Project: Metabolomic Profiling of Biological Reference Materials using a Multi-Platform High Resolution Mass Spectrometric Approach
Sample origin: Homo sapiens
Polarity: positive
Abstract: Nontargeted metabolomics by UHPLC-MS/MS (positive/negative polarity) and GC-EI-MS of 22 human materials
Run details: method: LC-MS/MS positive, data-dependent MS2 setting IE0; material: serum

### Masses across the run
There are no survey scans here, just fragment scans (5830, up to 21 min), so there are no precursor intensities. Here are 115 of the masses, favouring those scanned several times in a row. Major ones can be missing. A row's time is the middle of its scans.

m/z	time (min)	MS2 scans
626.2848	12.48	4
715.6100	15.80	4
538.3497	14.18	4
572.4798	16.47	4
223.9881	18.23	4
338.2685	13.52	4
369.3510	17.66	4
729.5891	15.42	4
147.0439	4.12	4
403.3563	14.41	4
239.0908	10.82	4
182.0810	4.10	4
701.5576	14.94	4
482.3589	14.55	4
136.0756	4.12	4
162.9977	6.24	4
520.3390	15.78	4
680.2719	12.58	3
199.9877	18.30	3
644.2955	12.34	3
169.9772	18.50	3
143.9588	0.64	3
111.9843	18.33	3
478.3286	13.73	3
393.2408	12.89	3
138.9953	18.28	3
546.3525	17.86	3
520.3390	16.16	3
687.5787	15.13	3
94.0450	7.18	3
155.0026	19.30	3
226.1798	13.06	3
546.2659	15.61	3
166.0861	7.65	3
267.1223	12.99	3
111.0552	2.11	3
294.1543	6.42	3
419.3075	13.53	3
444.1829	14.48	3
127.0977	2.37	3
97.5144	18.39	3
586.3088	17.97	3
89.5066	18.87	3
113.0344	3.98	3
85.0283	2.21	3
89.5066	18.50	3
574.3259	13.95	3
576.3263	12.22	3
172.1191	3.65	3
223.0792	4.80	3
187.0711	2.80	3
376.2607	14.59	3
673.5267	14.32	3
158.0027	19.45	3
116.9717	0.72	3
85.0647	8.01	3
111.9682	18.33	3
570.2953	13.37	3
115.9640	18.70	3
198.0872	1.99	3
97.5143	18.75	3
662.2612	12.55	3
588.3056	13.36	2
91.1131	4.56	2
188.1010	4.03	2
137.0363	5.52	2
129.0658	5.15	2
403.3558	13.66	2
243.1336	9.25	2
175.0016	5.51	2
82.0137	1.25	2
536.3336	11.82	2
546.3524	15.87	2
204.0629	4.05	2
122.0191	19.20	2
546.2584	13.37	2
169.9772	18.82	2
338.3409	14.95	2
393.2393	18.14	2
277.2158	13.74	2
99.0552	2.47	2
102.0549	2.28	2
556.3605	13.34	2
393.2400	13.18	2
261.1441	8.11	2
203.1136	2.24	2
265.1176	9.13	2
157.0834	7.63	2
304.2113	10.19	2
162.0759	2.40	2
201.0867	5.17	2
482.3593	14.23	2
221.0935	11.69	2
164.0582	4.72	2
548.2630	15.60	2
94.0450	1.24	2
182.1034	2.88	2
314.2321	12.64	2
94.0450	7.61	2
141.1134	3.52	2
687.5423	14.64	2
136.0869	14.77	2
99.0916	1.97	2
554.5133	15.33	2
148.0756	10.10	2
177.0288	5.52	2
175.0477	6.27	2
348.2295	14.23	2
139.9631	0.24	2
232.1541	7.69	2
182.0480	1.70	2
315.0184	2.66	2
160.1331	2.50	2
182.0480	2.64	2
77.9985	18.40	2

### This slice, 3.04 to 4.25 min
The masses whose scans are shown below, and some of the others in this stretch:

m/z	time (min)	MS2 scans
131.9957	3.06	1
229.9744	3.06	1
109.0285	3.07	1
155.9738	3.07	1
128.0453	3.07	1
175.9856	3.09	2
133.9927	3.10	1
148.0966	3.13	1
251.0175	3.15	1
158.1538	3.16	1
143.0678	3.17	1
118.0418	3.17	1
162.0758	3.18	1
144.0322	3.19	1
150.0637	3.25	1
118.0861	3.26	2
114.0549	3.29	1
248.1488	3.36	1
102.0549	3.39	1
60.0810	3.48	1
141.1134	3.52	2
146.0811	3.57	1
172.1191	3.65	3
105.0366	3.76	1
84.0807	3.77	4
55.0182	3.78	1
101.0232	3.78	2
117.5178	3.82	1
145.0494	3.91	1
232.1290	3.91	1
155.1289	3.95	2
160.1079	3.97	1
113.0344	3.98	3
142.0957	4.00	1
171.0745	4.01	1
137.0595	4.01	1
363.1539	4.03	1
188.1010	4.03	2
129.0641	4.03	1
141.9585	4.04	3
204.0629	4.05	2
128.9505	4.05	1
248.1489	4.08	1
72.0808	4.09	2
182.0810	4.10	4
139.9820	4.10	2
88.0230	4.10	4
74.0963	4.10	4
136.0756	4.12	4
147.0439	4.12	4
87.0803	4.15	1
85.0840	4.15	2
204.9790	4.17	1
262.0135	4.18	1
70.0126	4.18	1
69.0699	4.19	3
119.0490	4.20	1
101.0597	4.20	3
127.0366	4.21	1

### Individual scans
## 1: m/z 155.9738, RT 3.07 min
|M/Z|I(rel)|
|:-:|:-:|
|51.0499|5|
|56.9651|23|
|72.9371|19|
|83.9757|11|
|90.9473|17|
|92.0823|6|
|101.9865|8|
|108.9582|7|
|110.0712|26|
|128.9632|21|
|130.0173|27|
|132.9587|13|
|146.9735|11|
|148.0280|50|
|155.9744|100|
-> Reads as inorganic or metal-containing ion.

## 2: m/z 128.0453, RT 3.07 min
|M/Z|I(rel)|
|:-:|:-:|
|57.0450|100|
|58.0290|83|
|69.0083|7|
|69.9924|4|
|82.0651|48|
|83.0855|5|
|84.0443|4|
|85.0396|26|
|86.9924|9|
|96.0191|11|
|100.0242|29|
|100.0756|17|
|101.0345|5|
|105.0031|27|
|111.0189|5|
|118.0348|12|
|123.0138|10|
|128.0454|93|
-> Likely formula C4H5N3O2 ([M+H]+, ion C4H6N3O2+).
Assigned peaks:
57.0450 C2H5N2+ loss of C2HNO2
58.0290 C2H4NO+ loss of C2H2N2O
69.0083 C2HN2O+ loss of C2H5NO
69.9924 C2NO2+ loss of C2H6N2
85.0396 C3H5N2O+ loss of HNCO
96.0191 C3H2N3O+ loss of CH4O
101.0345 C3H5N2O2+ loss of HCN
111.0189 C4H3N2O2+ loss of NH3
128.0454 C4H6N3O2+ precursor

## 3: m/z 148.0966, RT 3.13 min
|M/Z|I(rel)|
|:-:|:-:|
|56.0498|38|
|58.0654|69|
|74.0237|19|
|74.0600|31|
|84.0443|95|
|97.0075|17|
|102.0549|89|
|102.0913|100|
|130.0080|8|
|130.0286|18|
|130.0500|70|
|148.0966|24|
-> Level 3: related to the [M+H]+ ion of threonine, CC(O)C(N)C(=O)O, with +C2H4 (+28.0313 Da). Likely C6H13NO3, observed as [M+H]+. The link is tentative.
Assigned peaks:
56.0498 C3H6N+ loss of C3H8O3
58.0654 C3H8N+ loss of C3H6O3
74.0237 C2H4NO2+ loss of C4H10O
74.0600 C3H8NO+ loss of C3H6O2
84.0443 C4H6NO+
102.0549 C4H8NO2+ loss of C2H6O
102.0913 C5H12NO+ loss of CH2O2
148.0966 C6H14NO3+ precursor

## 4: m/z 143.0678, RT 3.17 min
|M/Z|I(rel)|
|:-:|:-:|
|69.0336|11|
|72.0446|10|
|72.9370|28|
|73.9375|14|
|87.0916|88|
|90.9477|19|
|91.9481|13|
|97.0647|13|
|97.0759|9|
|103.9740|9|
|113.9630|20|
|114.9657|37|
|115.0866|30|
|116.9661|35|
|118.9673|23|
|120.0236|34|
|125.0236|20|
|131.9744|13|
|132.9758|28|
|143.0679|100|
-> Small ions: 97.0759 C5H9N2+, 72.0446 C3H6NO+, 69.0336 C4H5O+. No confident formula. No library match.

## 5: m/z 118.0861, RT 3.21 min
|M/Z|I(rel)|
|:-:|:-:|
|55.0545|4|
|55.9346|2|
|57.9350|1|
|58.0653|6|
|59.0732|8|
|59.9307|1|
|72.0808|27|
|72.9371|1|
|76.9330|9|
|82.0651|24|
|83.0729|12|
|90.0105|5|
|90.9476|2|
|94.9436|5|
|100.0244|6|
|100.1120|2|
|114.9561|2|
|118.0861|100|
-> Ion formula C5H12NO2+; adduct and structure open. Class: Carboxylic acids and derivatives.
Assigned peaks:
55.0545 C4H7+ loss of CH5NO2
58.0653 C3H8N+ loss of C2H4O2
72.0808 C4H10N+ loss of CH2O2
82.0651 C5H8N+ loss of 2 H2O
118.0861 C5H12NO2+ precursor

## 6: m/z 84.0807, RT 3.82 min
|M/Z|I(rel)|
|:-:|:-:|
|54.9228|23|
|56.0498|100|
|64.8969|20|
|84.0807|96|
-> Likely formula C5H9N ([M+H]+, ion C5H10N+).
Assigned peaks:
56.0498 C3H6N+ loss of C2H4
84.0807 C5H10N+ precursor
Possible structures for C5H9N [M+H]+ (probability):
0.31 Pentanenitrile, CCCCC#N
0.06 2-Methylbutyronitrile, CCC(C)C#N
0.03 1-methyl-1-azaspiro[2.2]pentane, CN1CC12CC2
0.60 something else

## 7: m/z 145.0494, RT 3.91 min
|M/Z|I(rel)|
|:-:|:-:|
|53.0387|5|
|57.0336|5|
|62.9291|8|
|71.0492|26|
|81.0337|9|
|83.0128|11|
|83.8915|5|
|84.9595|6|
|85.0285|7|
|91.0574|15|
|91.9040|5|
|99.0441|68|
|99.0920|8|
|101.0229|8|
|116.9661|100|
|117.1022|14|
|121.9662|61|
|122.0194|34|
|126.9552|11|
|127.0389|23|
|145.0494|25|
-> Ion formula C6H9O4+; adduct and structure open. Much of the strong signal is not assigned to this ion.

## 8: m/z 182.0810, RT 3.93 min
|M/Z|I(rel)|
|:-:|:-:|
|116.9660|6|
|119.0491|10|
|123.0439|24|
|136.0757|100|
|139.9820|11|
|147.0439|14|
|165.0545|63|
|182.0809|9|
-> Neutral formula C9H11NO3 ([M+H]+); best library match Tyrosine, SMILES NC(Cc1ccc(O)cc1)C(=O)O. Belongs to Organic acids and derivatives / Carboxylic acids and derivatives.
Assigned peaks:
119.0491 C8H7O+ loss of CH5NO2
123.0439 C7H7O2+ loss of C2H5NO
136.0757 C8H10NO+ loss of CH2O2
147.0439 C9H7O2+ loss of H2O + NH3
165.0545 C9H9O3+ loss of NH3
182.0809 C9H12NO3+ precursor

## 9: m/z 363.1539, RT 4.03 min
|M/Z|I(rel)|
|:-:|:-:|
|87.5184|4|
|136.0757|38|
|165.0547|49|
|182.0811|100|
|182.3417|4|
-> Comes out with scan 8, and the two masses fit one molecule, C9H11NO3, as [M+H]+ there and [2M+H]+ here. So this ion is probably C18H23N2O6+.
Assigned peaks:
136.0757 C8H10NO+
165.0547 C9H9O3+
182.0811 C9H12NO3+

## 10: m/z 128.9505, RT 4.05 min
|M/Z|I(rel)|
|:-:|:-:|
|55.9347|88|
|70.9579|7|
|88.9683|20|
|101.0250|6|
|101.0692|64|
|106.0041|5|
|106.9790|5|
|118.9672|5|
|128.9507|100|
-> Reads as inorganic or metal-containing ion.

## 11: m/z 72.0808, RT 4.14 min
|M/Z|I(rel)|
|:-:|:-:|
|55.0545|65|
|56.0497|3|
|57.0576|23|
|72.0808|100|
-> Likely formula C4H9N ([M+H]+, ion C4H10N+).
Assigned peaks:
55.0545 C4H7+ loss of NH3
56.0497 C3H6N+ loss of CH4
72.0808 C4H10N+ precursor
Possible structures (probability):
0.38 Pyrrolidine, C1CCNC1 as [M+H]+
0.05 1-amino-2-methylpropan-2-ol, CC(C)(O)CN as [M+H-H2O]+
0.57 something else

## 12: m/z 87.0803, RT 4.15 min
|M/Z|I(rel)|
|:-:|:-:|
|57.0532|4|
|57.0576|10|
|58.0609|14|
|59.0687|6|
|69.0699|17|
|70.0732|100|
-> Likely formula C5H10O ([M+H]+, ion C5H11O+).

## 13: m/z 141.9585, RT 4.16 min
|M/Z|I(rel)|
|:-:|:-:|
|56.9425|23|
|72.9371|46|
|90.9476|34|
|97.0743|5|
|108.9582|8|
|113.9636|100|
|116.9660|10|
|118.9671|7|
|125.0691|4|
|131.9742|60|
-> Reads as inorganic or metal-containing ion.

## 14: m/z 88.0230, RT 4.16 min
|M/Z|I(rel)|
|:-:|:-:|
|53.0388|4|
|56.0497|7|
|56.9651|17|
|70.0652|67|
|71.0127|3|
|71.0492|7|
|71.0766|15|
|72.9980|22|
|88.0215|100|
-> Small ions: 56.0497 C3H6N+. No confident formula. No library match.

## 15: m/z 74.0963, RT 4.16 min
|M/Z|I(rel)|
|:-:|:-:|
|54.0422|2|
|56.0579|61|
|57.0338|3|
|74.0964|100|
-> Ion formula C4H12N+; adduct and structure open.

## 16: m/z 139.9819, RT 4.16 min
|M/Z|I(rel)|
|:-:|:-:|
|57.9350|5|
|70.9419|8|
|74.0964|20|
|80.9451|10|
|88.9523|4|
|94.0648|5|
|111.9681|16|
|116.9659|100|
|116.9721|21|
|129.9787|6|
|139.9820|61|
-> Reads as inorganic or metal-containing ion.

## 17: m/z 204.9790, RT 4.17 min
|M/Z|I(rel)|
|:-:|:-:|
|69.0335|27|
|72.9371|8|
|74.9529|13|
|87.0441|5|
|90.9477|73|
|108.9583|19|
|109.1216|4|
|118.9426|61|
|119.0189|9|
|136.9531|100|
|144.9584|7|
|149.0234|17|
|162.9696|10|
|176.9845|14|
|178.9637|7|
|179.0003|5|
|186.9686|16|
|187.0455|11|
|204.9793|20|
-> Reads as inorganic or metal-containing ion.

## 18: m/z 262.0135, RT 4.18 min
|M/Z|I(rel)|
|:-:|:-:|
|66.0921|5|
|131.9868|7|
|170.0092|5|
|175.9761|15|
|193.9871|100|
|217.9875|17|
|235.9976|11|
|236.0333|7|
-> Reads as inorganic or metal-containing ion.

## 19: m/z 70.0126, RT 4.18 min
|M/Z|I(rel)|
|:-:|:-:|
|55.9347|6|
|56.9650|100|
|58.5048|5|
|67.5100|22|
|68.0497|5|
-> Reads as inorganic or metal-containing ion. This scan alone may not settle the call.

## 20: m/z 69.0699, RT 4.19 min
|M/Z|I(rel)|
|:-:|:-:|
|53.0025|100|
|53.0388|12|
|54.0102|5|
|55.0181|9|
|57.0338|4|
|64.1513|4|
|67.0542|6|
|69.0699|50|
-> Tentative composition C5H9+.

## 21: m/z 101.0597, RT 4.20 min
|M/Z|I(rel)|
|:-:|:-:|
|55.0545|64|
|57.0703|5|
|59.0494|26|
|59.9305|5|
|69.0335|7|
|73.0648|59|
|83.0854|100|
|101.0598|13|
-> Likely formula C5H8O2 ([M+H]+, ion C5H9O2+).
Assigned peaks:
55.0545 C4H7+ loss of CH2O2
57.0703 C4H9+ loss of CO2
59.0494 C3H7O+ loss of C2H2O
69.0335 C4H5O+ loss of CH4O
73.0648 C4H9O+ loss of CO
101.0598 C5H9O2+ precursor
Possible structures for C5H8O2 [M+H]+ (probability):
0.26 Methyl methacrylate, C=C(C)C(=O)OC
0.05 Tiglic acid, CC=C(C)C(=O)O
0.69 something else

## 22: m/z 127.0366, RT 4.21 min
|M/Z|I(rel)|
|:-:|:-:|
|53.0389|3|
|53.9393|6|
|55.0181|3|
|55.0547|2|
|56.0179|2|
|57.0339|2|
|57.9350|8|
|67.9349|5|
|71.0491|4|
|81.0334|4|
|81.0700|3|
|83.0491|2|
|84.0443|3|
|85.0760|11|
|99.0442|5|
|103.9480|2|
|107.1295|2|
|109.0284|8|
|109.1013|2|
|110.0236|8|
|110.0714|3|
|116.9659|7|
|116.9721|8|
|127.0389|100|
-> Ion formula C6H7O3+; adduct and structure open.

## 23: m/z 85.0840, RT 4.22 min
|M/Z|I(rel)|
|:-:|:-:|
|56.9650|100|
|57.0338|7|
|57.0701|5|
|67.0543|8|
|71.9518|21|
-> Ion formula C5H10N+; adduct and structure open. What was isolated is the M+1 isotope of that ion.

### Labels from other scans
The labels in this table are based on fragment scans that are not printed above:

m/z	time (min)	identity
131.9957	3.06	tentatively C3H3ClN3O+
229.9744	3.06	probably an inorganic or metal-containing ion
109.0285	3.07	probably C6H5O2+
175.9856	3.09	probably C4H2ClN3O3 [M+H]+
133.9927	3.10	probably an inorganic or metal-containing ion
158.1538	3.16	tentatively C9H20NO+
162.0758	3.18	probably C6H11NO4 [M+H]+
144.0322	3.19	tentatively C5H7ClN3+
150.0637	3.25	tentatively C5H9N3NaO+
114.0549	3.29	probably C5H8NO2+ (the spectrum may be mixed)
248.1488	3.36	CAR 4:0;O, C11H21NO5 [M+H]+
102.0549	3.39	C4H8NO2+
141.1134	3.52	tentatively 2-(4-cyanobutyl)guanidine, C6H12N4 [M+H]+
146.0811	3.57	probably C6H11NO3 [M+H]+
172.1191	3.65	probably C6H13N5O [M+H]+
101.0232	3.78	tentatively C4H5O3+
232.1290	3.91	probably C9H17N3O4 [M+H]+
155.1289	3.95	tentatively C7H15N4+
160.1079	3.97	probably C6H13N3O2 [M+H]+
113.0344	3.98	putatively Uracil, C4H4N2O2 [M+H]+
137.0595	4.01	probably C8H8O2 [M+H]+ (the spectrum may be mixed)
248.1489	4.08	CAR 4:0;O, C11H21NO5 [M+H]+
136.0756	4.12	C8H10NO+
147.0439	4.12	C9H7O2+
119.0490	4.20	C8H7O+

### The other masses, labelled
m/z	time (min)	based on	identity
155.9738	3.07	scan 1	probably an inorganic or metal-containing ion
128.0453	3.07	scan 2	probably C4H5N3O2 [M+H]+
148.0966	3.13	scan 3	probably C6H13NO3 [M+H]+
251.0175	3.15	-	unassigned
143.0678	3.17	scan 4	unassigned
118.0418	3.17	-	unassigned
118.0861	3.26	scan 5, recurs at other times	C5H12NO2+ (perhaps background, or a peak's tail)
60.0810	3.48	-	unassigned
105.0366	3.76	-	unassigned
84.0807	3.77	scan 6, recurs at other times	probably C5H9N [M+H]+ (perhaps background, or a peak's tail)
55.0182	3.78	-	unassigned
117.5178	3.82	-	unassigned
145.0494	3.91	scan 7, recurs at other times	probably C6H9O4+ (the spectrum may be mixed) (perhaps background, or a peak's tail)
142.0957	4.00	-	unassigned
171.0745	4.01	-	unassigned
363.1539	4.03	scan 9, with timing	probably [2M+H]+ of the molecule that gives 182.0810 (putatively Tyrosine)
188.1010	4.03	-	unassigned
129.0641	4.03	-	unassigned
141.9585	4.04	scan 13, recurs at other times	probably an inorganic or metal-containing ion (perhaps background, or a peak's tail)
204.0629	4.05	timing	probably [M+Na]+ of the molecule that gives 182.0810 (putatively Tyrosine)
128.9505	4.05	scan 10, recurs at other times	probably an inorganic or metal-containing ion (perhaps background, or a peak's tail)
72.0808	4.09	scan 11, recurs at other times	probably C4H9N [M+H]+ (perhaps background, or a peak's tail)
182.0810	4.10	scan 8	putatively Tyrosine, C9H11NO3 [M+H]+
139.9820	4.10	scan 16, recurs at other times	probably an inorganic or metal-containing ion (perhaps background, or a peak's tail)
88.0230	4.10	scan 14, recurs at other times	unassigned (perhaps background, or a peak's tail)
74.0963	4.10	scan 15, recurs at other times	probably C4H12N+ (perhaps background, or a peak's tail)
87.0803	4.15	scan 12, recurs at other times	probably C5H10O [M+H]+ (perhaps background, or a peak's tail)
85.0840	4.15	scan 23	perhaps an isotope peak of C5H10N+
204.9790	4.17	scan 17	probably an inorganic or metal-containing ion
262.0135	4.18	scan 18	probably an inorganic or metal-containing ion
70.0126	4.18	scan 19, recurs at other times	probably an inorganic or metal-containing ion (perhaps background, or a peak's tail)
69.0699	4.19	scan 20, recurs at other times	tentatively C5H9+ (perhaps background, or a peak's tail)
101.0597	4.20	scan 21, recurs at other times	probably C5H8O2 [M+H]+ (perhaps background, or a peak's tail)
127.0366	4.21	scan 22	probably C6H7O3+

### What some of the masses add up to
- At 4.10 min, 3 masses probably come from one molecule, putatively Tyrosine (C9H11NO3): 182.0810 [M+H]+, 204.0629 [M+Na]+ and 363.1539 [2M+H]+.